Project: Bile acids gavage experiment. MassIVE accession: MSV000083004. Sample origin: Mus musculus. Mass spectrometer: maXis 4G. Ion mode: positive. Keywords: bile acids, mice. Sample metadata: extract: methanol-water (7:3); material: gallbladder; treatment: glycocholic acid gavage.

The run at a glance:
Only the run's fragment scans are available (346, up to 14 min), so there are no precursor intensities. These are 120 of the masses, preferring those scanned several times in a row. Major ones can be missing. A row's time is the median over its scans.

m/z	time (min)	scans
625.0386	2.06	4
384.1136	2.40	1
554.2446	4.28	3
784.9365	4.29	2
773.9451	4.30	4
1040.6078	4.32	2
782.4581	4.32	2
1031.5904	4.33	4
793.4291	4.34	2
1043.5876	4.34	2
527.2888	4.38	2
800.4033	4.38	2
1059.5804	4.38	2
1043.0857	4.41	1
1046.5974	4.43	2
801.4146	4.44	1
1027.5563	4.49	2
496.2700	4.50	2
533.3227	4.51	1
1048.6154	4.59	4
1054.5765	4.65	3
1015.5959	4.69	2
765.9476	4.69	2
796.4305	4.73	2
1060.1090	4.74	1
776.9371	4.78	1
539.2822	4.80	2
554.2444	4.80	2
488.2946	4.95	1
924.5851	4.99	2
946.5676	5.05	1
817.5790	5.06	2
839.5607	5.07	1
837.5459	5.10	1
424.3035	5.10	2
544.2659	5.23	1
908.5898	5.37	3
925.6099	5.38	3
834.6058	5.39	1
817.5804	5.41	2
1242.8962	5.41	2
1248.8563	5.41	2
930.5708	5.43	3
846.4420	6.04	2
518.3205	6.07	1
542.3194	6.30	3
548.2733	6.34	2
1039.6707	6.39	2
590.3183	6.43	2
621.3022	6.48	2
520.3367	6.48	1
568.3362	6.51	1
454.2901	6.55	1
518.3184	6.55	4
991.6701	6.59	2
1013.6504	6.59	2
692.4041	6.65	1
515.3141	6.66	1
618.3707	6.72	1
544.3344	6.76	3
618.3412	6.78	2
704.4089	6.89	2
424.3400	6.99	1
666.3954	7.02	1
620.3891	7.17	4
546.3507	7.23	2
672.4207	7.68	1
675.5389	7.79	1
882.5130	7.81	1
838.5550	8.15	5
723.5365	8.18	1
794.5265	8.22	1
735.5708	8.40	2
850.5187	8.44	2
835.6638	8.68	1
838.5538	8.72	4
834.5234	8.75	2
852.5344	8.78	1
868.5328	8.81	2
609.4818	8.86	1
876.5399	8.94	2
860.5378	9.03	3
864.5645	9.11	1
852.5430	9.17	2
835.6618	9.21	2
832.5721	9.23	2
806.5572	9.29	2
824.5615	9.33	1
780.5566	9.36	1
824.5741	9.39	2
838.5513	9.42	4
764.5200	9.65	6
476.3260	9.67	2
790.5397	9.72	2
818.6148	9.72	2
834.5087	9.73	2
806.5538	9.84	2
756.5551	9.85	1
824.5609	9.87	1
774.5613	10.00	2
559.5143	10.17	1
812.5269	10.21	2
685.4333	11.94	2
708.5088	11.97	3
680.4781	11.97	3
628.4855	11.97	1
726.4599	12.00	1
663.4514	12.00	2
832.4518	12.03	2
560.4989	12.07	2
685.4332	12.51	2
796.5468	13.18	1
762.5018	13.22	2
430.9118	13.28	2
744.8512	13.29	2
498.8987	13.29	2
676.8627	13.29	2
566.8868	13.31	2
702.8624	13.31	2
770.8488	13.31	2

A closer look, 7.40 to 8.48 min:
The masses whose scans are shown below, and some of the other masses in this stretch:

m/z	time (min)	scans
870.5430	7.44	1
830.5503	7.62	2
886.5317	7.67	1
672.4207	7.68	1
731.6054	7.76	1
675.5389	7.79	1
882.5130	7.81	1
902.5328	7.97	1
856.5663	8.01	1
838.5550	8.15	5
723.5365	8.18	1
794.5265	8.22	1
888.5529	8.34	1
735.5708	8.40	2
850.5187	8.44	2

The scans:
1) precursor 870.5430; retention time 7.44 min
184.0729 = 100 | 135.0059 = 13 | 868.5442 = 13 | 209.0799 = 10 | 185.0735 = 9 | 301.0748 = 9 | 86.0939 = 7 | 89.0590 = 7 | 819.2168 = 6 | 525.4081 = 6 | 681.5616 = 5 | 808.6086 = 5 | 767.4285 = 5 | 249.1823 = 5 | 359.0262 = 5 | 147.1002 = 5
Tentative composition C46H81NO12P+.
Annotated peaks:
  525.4081 C31H58O4P+
  681.5616 C41H78O5P+

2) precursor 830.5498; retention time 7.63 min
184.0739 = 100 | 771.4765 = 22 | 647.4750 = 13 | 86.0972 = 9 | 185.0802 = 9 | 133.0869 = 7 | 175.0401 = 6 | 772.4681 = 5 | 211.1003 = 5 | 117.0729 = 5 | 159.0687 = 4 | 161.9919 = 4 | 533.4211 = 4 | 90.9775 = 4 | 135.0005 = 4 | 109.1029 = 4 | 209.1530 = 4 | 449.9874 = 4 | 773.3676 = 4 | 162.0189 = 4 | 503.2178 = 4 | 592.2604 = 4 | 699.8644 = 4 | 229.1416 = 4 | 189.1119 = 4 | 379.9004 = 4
Tentative composition C44H81NO11P+.
Annotated peaks:
  86.0972 C5H12N+
  175.0401 C10H7O3+
  209.1530 C13H21O2+
  533.4211 C33H57O5+

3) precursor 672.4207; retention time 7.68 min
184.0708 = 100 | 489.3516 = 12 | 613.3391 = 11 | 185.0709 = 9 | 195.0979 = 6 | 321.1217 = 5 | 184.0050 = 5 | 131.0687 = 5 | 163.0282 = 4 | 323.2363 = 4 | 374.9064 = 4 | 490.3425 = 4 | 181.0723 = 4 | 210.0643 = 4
Tentative composition C33H64NNaO9P+. This ion alone may not settle the call.
Annotated peaks:
  489.3516 C30H50O3P+

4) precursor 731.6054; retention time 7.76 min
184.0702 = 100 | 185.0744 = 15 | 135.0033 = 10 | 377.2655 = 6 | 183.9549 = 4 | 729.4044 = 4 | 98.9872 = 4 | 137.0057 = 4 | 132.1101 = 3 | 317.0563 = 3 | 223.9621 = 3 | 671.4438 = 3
Composition C41H84N2O6P+; not identified further.

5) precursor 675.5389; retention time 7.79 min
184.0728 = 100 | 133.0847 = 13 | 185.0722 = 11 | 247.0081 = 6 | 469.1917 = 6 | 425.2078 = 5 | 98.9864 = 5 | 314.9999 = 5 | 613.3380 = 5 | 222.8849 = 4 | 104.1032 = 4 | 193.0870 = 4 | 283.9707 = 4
Lipid: SM 32:1;O2 (C37H75N2O6P, [M+H]+).
Annotated peaks:
  193.0870 C11H13O3+

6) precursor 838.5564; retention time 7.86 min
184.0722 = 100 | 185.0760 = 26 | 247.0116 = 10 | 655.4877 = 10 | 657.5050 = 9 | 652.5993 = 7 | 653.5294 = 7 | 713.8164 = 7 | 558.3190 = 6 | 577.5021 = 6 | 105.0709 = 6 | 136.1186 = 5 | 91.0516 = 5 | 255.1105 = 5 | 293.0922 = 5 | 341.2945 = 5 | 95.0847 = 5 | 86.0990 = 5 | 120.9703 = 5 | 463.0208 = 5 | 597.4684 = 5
Tentative composition C46H81NO10P+.

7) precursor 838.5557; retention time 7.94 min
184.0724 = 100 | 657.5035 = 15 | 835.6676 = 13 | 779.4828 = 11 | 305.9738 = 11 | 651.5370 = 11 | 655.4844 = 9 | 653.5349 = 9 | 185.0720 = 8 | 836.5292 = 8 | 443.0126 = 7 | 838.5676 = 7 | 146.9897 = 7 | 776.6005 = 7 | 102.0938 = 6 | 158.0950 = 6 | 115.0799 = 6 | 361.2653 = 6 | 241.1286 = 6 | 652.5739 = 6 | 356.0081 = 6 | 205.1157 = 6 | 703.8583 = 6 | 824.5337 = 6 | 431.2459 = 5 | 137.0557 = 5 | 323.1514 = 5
Tentative composition C46H81NO10P+. Likely class: Glycerophospholipids.
Annotated peaks:
  241.1286 C9H21O7+
  653.5349 C39H73O7+
  655.4844 C41H68O4P+
  657.5035 C41H70O4P+
  779.4828 C43H72O10P+ loss of C3H9N
  838.5676 precursor

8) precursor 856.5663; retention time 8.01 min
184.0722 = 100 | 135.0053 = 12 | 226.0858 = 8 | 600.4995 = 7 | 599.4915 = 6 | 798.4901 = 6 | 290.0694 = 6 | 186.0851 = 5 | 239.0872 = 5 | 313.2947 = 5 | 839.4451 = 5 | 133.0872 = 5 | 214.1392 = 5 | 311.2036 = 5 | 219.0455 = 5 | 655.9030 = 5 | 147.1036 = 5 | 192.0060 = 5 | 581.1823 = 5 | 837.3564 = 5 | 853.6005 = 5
Tentative composition C46H83NO11P+.

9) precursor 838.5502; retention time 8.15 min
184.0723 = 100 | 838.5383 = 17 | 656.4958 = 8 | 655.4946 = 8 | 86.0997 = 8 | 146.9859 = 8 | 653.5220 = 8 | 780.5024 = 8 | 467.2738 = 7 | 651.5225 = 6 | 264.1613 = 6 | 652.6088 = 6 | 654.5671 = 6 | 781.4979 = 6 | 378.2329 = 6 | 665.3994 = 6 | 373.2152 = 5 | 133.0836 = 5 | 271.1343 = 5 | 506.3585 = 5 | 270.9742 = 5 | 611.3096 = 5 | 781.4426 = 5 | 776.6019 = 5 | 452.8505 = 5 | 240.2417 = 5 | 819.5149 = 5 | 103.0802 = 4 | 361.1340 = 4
Tentative composition C46H81NO10P+. A better scan would help confirm this.
Annotated peaks:
  264.1613 C15H22NO3+
  271.1343 C17H19O3+
  506.3585 C26H53NO6P+
  651.5225 C39H71O7+
  654.5671 C39H76NO6+

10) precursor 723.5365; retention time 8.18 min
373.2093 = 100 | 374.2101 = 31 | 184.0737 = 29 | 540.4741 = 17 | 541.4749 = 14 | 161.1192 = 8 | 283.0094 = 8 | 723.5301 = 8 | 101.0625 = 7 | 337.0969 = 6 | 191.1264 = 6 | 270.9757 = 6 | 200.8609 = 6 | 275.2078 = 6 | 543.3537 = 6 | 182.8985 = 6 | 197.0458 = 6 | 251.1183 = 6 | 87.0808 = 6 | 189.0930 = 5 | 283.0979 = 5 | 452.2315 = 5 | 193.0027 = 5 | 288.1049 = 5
Tentative composition C39H77N2NaO6P+. This ion alone may not settle the call.

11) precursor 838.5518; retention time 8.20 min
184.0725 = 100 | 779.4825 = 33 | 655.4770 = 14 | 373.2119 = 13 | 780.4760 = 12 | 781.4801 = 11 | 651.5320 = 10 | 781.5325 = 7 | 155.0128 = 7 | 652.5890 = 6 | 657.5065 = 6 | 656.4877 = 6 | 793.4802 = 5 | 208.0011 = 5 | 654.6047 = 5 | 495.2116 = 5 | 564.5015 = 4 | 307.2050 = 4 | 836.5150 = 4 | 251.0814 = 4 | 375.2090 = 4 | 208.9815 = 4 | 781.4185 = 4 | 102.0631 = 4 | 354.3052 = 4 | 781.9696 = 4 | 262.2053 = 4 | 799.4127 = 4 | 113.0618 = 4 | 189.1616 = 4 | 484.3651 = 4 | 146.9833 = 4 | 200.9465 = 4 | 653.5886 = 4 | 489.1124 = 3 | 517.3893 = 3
Tentative composition C46H81NO10P+. A better scan would help confirm this.
Annotated peaks:
  208.0011 C5H7NO6P+
  373.2119 C18H31NO7+•
  375.2090 C22H32O3P+
  564.5015 C35H66NO4+
  652.5890 C40H78NO5+
  779.4825 C43H72O10P+ loss of C3H9N

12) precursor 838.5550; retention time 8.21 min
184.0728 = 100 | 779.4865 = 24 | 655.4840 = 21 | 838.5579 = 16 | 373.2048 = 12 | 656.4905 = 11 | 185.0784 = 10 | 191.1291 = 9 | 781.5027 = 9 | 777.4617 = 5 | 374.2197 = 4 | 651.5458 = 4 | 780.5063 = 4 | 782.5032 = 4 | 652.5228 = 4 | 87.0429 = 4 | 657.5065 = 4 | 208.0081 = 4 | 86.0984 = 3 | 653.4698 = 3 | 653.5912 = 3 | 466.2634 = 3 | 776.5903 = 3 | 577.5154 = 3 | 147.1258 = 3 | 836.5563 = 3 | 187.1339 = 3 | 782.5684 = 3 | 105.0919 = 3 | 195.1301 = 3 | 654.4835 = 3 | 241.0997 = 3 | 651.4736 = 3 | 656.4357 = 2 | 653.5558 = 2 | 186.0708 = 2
Tentative composition C46H81NO10P+.
Annotated peaks:
  191.1291 C9H19O4+
  373.2048 C25H27NO2+•
  374.2197 C18H32NO7+
  651.5458 C40H76O4P+
  655.4840 C41H68O4P+
  779.4865 C43H72O10P+ loss of C3H9N
  781.5027 C43H74O10P+ loss of C3H7N

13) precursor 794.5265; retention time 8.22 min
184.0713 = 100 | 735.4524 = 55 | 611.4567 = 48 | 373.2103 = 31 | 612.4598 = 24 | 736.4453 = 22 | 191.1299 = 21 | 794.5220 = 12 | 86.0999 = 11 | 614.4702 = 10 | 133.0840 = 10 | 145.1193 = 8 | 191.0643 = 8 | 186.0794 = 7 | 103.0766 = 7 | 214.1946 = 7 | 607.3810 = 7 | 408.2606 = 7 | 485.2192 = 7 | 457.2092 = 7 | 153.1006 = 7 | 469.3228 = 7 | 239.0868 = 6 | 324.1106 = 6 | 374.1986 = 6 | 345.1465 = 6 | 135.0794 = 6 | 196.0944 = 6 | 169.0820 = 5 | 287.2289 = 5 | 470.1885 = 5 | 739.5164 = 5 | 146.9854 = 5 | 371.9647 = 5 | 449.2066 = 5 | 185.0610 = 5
Tentative composition C44H77NO9P+.

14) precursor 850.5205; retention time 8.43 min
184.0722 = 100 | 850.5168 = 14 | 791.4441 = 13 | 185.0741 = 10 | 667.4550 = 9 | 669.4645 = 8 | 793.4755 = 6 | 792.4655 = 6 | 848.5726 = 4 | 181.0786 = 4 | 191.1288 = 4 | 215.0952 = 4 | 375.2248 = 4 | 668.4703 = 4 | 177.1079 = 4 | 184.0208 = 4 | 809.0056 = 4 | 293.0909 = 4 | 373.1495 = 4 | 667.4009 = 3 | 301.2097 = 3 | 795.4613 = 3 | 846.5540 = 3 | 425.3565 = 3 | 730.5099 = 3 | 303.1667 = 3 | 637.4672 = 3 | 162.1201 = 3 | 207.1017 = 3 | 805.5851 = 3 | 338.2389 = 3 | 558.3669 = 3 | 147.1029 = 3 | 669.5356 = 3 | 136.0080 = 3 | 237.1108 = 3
Tentative composition C46H77NO11P+.

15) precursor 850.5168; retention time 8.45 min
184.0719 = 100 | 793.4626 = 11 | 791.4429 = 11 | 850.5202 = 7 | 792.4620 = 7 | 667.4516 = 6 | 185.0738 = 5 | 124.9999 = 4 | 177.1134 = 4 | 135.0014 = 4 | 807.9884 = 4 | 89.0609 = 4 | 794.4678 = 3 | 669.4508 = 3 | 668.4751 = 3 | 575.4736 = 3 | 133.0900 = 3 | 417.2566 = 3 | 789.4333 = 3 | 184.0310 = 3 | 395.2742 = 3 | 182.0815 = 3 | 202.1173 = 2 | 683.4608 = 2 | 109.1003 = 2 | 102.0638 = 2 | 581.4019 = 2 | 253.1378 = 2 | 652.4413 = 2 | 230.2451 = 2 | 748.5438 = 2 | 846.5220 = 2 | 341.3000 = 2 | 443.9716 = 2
Tentative composition C46H77NO11P+.

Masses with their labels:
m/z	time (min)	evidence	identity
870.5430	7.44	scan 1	tentatively C46H81NO12P+
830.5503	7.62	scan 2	tentatively C44H81NO11P+
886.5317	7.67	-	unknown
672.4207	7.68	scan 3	tentatively C33H64NNaO9P+
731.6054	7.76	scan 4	probably C41H84N2O6P+
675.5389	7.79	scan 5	SM 32:1;O2, C37H75N2O6P [M+H]+
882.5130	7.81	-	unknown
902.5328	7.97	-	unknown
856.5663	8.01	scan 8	tentatively C46H83NO11P+
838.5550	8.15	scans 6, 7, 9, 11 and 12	tentatively C46H81NO10P+
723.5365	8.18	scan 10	tentatively C39H77N2NaO6P+
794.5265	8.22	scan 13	tentatively C44H77NO9P+
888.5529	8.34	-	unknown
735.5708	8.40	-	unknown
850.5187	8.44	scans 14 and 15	tentatively C46H77NO11P+